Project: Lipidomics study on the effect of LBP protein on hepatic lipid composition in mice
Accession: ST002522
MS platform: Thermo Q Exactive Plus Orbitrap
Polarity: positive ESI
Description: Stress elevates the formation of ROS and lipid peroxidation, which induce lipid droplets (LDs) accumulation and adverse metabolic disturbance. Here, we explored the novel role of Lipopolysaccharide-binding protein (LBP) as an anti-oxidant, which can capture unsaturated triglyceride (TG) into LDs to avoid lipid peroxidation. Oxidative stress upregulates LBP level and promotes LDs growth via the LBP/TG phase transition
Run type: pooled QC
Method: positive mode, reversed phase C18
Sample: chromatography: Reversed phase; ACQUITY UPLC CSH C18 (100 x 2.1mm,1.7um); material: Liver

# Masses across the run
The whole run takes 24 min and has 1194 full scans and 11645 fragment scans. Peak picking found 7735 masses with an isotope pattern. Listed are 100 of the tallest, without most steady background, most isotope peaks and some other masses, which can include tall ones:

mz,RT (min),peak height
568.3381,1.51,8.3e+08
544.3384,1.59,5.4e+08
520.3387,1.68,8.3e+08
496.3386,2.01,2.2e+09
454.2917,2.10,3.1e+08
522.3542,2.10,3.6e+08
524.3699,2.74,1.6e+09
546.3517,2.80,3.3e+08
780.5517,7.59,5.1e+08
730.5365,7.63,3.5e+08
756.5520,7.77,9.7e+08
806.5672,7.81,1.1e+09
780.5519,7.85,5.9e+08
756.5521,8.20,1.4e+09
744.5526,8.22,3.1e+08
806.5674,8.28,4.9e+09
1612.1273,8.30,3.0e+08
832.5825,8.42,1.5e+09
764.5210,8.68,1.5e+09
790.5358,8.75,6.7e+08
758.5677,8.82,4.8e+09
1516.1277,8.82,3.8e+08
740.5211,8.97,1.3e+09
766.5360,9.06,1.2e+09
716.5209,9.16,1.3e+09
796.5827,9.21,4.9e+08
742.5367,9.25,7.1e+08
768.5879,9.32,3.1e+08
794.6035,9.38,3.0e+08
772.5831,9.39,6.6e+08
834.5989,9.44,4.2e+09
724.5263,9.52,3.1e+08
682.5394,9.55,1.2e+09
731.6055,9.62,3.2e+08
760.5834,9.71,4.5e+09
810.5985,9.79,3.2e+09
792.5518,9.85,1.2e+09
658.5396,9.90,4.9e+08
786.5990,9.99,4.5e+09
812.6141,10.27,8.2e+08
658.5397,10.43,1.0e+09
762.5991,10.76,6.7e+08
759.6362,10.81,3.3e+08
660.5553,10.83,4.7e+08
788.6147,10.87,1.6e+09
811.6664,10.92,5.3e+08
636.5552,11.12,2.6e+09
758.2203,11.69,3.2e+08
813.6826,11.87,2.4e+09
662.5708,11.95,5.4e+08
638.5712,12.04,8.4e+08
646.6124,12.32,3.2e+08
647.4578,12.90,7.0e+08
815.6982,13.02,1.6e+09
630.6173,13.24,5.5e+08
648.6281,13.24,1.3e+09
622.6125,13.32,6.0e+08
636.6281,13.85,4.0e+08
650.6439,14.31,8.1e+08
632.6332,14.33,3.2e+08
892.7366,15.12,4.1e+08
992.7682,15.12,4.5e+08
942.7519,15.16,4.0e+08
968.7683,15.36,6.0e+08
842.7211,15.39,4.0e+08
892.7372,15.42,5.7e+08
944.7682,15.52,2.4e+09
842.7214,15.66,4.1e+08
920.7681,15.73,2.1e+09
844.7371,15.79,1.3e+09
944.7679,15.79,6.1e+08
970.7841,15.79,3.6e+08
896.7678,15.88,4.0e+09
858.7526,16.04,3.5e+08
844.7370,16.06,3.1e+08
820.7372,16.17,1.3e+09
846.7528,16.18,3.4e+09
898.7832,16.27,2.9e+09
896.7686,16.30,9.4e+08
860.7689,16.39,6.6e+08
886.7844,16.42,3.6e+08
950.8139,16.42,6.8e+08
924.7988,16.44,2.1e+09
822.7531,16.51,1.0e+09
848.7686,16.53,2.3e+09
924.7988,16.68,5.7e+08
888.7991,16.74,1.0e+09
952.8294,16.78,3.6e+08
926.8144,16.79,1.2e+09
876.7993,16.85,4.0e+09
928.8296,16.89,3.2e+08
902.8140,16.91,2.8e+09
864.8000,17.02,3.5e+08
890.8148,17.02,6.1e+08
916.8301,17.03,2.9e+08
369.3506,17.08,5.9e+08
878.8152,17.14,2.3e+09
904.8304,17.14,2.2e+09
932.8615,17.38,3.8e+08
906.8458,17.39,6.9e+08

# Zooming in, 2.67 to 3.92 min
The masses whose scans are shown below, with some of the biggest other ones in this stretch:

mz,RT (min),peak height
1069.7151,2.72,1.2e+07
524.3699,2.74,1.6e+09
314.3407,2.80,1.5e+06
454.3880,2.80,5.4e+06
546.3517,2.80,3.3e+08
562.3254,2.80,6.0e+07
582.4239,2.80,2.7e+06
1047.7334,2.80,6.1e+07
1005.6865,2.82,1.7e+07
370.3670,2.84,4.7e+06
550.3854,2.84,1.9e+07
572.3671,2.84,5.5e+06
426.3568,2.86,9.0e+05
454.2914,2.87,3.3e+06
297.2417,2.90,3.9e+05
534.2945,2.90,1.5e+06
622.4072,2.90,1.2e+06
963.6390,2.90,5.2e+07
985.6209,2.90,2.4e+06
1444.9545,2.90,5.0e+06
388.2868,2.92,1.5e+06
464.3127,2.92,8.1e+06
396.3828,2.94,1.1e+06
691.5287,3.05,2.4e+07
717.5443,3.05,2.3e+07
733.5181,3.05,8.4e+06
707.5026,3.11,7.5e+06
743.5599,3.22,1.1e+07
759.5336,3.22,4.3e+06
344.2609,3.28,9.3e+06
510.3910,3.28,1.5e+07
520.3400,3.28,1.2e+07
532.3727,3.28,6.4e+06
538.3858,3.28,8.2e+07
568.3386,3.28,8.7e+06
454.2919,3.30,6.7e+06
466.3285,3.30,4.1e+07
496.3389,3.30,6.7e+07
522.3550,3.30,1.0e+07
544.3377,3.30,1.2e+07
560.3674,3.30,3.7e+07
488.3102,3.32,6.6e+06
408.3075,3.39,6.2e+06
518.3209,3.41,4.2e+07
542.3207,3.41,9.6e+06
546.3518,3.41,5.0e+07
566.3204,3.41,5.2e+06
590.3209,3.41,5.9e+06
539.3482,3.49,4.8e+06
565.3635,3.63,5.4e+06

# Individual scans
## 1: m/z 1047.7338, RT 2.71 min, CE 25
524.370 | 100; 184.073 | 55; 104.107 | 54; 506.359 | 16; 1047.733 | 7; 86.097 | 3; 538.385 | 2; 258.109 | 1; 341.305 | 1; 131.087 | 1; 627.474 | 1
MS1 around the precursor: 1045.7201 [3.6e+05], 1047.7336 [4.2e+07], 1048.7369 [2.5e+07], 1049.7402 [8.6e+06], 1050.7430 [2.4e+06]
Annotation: Ion formula C52H109N2O14P2+; adduct and structure open. Confidence 0.99. Class: Glycerophospholipids.
Peak assignments: 1047.733 = C52H109N2O14P2+ precursor; 506.359 = C26H53NO6P+; 184.073 = C5H15NO4P+; 104.107 = C5H14NO+

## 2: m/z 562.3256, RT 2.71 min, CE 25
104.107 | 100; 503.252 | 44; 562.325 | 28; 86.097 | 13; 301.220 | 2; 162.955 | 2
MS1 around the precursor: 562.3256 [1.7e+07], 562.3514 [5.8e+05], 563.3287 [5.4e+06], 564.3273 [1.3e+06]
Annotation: A weak lead: LPC 18:0, C26H54NO7P, [M+K]+. Confidence 0.56.
Peak assignments: 562.325 = C26H54KNO7P+ precursor; 503.252 = C23H45KO7P+ (C3H9N lost); 104.107 = C5H14NO+; 86.097 = C5H12N+

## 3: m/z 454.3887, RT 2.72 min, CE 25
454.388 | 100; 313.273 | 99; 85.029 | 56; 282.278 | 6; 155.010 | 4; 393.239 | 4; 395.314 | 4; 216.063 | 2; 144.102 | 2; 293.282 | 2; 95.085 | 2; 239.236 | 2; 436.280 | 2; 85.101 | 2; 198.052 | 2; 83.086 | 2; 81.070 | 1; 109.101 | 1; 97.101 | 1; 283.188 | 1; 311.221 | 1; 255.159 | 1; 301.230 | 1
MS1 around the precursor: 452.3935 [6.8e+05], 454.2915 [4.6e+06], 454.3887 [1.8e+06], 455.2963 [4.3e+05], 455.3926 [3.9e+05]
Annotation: Ion formula C27H52NO4+; adduct and structure open. This scan alone may not settle the call. The spectrum may be mixed.

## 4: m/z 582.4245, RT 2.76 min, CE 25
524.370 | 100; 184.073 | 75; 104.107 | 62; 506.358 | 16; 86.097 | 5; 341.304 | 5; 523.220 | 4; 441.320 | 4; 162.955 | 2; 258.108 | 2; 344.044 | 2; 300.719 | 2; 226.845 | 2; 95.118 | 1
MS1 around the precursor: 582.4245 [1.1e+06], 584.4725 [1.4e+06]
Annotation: Small ions: 104.107 C5H14NO+, 86.097 C5H12N+. Often a marker: 104.107 (choline); isomers are possible. Formula: undetermined. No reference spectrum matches.

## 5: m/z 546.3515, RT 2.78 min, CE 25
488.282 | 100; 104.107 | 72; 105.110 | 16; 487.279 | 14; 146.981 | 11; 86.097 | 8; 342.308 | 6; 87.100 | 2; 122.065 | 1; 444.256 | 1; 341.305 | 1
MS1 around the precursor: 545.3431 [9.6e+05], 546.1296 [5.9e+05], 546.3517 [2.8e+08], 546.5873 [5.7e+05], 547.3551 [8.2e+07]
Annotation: Comes out with scan 2, and together they fit one molecule, C26H54NO7P, as [M+K]+ there and [M+Na]+ here. The ion is then C26H54NNaO7P+.

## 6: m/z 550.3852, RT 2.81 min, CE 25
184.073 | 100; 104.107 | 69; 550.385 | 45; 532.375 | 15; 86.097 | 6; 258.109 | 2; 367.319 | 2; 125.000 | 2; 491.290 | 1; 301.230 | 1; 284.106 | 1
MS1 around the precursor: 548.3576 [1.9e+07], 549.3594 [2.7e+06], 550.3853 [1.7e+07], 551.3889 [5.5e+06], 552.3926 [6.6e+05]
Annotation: Level 3: LPC 20:1 | C28H56NO7P | [M+H]+.
Peak assignments: 550.385 = C28H57NO7P+ precursor; 532.375 = C28H55NO6P+ (H2O lost); 184.073 = C5H15NO4P+; 104.107 = C5H14NO+; 86.097 = C5H12N+

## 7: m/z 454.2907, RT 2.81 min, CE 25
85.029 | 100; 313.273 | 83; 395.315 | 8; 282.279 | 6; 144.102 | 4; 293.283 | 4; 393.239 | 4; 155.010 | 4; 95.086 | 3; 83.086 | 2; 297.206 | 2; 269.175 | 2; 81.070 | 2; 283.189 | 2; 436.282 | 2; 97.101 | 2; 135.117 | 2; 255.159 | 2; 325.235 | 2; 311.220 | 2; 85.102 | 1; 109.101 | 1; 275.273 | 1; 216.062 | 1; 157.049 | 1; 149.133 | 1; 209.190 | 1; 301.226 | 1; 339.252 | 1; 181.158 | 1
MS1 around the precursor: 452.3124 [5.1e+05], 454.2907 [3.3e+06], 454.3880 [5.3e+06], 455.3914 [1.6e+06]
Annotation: Ion formula C21H45NO7P+; adduct and structure open. Confidence 1.00. Class: Glycerophospholipids.
Peak assignments: 313.273 = C19H37O3+ (C2H8NO4P lost); 282.279 = C18H36NO+ (C3H9O6P lost); 144.102 = C7H14NO2+; 85.029 = C4H5O2+

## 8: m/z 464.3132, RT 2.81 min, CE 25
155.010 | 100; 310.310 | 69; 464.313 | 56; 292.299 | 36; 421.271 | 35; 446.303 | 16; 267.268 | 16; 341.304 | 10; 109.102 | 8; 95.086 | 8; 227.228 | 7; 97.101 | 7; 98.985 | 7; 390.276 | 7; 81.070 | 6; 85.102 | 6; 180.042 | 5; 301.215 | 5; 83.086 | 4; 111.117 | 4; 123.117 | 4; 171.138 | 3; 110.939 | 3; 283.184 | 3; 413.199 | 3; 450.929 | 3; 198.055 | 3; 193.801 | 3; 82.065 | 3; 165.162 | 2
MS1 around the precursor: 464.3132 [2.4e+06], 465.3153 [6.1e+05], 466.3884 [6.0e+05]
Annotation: Likely formula C23H46NO6P ([M+H]+, ion C23H47NO6P+). Confidence 0.77.
Peak assignments: 464.313 = C23H47NO6P+ precursor; 446.303 = C23H45NO5P+ (H2O lost); 421.271 = C21H42O6P+ (C2H5N lost); 390.276 = C20H41NO4P+ (C3H6O2 lost); 341.304 = C21H41O3+ (C2H6NO3P lost); 310.310 = C20H40NO+ (C3H7O5P lost); 292.299 = C20H38N+ (C3H9O6P lost); 267.268 = C18H35O+ (C5H12NO5P lost); 180.042 = C5H11NO4P+; 155.010 = C3H8O5P+; 111.117 = C8H15+; 109.102 = C8H13+; 98.985 = H4O4P+; 97.101 = C7H13+; 95.086 = C7H11+; 85.102 = C6H13+; 83.086 = C6H11+; 81.070 = C6H9+

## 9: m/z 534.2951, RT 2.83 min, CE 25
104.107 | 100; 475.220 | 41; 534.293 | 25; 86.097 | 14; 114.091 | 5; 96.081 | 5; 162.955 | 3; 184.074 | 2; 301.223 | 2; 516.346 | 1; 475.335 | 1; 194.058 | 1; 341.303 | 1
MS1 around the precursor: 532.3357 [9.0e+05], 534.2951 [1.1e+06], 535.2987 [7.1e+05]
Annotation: Small ions: 104.107 C5H14NO+, 96.081 C6H10N+, 86.097 C5H12N+. Often a marker: 104.107 (choline); isomers are possible. Formula: undetermined. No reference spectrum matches.

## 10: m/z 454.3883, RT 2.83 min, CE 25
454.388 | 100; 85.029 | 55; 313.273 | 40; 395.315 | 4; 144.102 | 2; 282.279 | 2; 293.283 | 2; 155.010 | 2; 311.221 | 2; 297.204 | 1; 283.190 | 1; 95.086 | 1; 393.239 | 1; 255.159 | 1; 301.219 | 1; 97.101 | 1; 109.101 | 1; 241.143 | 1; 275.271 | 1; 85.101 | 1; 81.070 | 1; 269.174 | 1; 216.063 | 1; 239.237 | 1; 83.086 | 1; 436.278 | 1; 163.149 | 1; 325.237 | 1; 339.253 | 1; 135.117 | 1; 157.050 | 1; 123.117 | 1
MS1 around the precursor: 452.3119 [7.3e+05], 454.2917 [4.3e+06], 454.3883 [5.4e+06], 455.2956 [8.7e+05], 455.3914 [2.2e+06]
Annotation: [M+H]+ of CAR 20:1, C27H51NO4 (rule-based lipid annotation).
Peak assignments: 454.388 = C27H52NO4+ precursor; 395.315 = C24H43O4+ (C3H9N lost); 144.102 = C7H14NO2+; 85.029 = C4H5O2+

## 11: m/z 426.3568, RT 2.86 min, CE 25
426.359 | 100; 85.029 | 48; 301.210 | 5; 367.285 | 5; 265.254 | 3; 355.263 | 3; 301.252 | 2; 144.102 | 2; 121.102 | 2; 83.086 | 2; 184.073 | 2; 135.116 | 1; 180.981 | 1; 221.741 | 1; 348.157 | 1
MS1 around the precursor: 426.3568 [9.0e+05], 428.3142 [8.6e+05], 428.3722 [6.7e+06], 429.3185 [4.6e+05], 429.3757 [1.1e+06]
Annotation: Ion formula C25H48NO4+; adduct and structure open. Confidence 1.00. Class: Fatty Acyls.
Peak assignments: 426.359 = C25H48NO4+ precursor; 367.285 = C22H39O4+ (C3H9N lost); 265.254 = C18H33O+ (C7H15NO3 lost); 144.102 = C7H14NO2+; 121.102 = C9H13+; 85.029 = C4H5O2+

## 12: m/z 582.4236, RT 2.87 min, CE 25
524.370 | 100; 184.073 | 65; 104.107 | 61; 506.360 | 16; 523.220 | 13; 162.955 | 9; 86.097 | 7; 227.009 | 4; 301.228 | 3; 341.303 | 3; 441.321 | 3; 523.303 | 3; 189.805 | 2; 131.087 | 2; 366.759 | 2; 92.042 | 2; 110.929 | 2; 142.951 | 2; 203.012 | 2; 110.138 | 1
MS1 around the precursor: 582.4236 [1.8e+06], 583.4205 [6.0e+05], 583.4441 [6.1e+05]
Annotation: Small ions: 104.107 C5H14NO+, 86.097 C5H12N+. Often a marker: 104.107 (choline); isomers are possible. Formula: undetermined. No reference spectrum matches.

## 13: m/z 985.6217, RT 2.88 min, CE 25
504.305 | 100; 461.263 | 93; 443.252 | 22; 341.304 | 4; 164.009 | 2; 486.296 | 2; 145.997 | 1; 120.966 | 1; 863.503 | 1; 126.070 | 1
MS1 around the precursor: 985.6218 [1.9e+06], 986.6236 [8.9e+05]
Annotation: Ion formula C46H96N2NaO14P2+; adduct and structure open. Confidence 0.97. Class: Glycerophospholipids.

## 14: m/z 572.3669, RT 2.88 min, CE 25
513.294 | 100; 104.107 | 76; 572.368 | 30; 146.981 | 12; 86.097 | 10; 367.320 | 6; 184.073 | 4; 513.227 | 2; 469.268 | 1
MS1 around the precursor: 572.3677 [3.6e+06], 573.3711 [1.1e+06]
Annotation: Comes out with scan 6, and together they fit one molecule, C28H56NO7P, as [M+H]+ there and [M+Na]+ here. That would make the ion C28H56NNaO7P+.
Peak assignments: 572.368 = C28H56NNaO7P+ precursor; 513.294 = C25H47NaO7P+ (C3H9N lost); 146.981 = C2H5NaO4P+; 104.107 = C5H14NO+; 86.097 = C5H12N+

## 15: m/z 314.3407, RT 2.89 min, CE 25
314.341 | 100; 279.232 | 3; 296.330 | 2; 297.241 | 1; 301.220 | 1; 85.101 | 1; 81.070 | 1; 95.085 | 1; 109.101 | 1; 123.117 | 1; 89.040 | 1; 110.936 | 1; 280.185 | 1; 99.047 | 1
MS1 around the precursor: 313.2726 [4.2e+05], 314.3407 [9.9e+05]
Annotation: Best ion formula, uncertain: C20H44NO+. This scan alone may not settle the call.

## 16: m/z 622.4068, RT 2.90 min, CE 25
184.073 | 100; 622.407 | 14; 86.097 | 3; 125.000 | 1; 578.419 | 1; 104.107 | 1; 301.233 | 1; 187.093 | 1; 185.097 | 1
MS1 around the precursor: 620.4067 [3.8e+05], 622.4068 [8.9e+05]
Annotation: Likely formula C31H61NO9P ([M]+, ion C31H61NO9P+). Confidence 0.94. Class: Glycerophospholipids.
Peak assignments: 622.407 = C31H61NO9P+ precursor; 184.073 = C5H15NO4P+

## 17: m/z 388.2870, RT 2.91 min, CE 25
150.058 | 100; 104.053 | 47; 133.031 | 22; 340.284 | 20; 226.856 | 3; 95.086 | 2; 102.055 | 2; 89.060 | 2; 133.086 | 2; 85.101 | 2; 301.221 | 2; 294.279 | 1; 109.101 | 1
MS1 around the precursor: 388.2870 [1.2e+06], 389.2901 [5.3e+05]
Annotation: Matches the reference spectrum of Met-C16:0. Formula C21H41NO3S, ion [M+H]+, structure CCCCCCCCCCCCCCCC(=O)NC(CCSC)C(=O)O. Chain, branch and double-bond positions are not determined.
Peak assignments: 294.279 = C19H36NO+ (C2H6O2S lost); 150.058 = C5H12NO2S+; 133.031 = C5H9O2S+; 109.101 = C8H13+; 104.053 = C4H10NS+; 102.055 = C4H8NO2+; 95.086 = C7H11+; 85.101 = C6H13+

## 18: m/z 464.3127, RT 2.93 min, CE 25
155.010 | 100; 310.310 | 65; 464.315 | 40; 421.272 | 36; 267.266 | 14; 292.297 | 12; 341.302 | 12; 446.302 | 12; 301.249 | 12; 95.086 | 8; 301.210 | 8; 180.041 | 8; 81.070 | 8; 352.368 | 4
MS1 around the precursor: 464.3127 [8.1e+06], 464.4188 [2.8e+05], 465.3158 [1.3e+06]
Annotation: Ion formula C23H47NO6P+; adduct and structure open. Confidence 0.99.
Peak assignments: 464.315 = C23H47NO6P+ precursor; 446.302 = C23H45NO5P+ (H2O lost); 421.272 = C21H42O6P+ (C2H5N lost); 310.310 = C20H40NO+ (C3H7O5P lost); 155.010 = C3H8O5P+; 95.086 = C7H11+; 81.070 = C6H9+

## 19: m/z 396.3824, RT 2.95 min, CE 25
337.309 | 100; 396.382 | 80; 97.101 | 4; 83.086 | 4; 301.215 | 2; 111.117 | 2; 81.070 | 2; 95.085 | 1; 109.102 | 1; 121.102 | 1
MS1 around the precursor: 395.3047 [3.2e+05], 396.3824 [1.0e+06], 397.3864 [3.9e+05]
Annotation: Likely formula C25H50NO2 ([M]+, ion C25H50NO2+).

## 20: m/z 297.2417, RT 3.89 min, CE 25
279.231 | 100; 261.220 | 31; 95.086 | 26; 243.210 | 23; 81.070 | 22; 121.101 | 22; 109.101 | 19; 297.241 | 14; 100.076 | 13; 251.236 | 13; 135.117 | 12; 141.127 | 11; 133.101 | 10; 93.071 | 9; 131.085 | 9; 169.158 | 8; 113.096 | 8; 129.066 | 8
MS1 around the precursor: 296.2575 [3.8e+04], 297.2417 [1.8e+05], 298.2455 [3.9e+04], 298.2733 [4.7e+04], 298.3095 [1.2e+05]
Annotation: Ion formula C18H33O3+; adduct and structure open.

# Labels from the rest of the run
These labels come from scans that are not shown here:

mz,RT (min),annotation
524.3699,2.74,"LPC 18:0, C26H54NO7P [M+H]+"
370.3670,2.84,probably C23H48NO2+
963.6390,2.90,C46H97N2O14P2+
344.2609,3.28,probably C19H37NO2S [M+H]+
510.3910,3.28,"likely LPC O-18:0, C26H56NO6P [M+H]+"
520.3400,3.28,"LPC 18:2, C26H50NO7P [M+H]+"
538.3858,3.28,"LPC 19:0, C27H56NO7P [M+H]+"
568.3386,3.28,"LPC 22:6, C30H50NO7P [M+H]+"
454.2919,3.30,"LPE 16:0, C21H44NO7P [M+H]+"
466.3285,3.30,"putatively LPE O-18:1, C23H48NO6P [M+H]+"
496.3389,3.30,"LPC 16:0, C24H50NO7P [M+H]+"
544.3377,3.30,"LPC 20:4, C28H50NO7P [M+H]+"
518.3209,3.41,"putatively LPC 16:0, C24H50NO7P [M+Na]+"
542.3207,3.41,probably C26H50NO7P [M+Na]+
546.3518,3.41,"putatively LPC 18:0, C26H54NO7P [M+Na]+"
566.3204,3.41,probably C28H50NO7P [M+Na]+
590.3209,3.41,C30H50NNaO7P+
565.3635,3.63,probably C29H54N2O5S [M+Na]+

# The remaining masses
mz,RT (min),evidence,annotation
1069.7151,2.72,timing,probably [2M+Na]+ of the molecule that gives 524.3699 (LPC 18:0)
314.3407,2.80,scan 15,tentatively C20H44NO+
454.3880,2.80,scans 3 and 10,"CAR 20:1, C27H51NO4 [M+H]+"
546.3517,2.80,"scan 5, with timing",probably [M+Na]+ of the molecule that gives 524.3699 (LPC 18:0)
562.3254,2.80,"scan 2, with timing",probably [M+K]+ of the molecule that gives 524.3699 (LPC 18:0)
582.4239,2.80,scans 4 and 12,unassigned
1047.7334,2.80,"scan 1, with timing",probably [2M+H]+ of the molecule that gives 524.3699 (LPC 18:0)
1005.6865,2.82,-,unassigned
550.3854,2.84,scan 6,"LPC 20:1, C28H56NO7P [M+H]+"
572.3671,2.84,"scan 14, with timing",probably [M+Na]+ of the molecule that gives 550.3854 (LPC 20:1)
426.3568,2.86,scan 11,C25H48NO4+
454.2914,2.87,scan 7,C21H45NO7P+
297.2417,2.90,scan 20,probably C18H33O3+
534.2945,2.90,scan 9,unassigned
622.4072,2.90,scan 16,probably C31H61NO9P [M]+
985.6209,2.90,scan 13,C46H96N2NaO14P2+
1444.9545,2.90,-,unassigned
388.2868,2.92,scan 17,"putatively Met-C16:0 or an isomer, C21H41NO3S [M+H]+"
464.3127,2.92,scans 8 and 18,probably C23H46NO6P [M+H]+
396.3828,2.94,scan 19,probably C25H50NO2 [M]+
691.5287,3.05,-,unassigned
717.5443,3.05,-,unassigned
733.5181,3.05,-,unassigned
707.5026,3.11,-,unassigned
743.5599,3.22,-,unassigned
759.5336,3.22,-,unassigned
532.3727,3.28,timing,probably [M+Na]+ of the molecule that gives 510.3910 (likely LPC O-18:0)
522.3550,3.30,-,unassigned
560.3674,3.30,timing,probably [M+Na]+ of the molecule that gives 538.3858 (LPC 19:0)
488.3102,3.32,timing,probably [M+Na]+ of the molecule that gives 466.3285 (putatively LPE O-18:1)
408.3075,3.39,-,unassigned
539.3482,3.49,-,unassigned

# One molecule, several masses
- At 2.74 min, 5 masses probably come from one molecule, LPC 18:0 (C26H54NO7P): 524.3699 [M+H]+, 546.3517 [M+Na]+, 562.3254 [M+K]+, 1047.7334 [2M+H]+ and 1069.7151 [2M+Na]+.
- At 2.84 min, 2 masses probably come from one molecule, LPC 20:1 (C28H56NO7P): 550.3854 [M+H]+ and 572.3671 [M+Na]+.
- At 3.28 min, 2 masses probably come from one molecule, LPC 19:0 (C27H56NO7P): 538.3858 [M+H]+ and 560.3674 [M+Na]+.
- At 3.28 min, 2 masses probably come from one molecule, likely LPC O-18:0 (C26H56NO6P): 510.3910 [M+H]+ and 532.3727 [M+Na]+.
- At 3.30 min, 2 masses probably come from one molecule, putatively LPE O-18:1 (C23H48NO6P): 466.3285 [M+H]+ and 488.3102 [M+Na]+.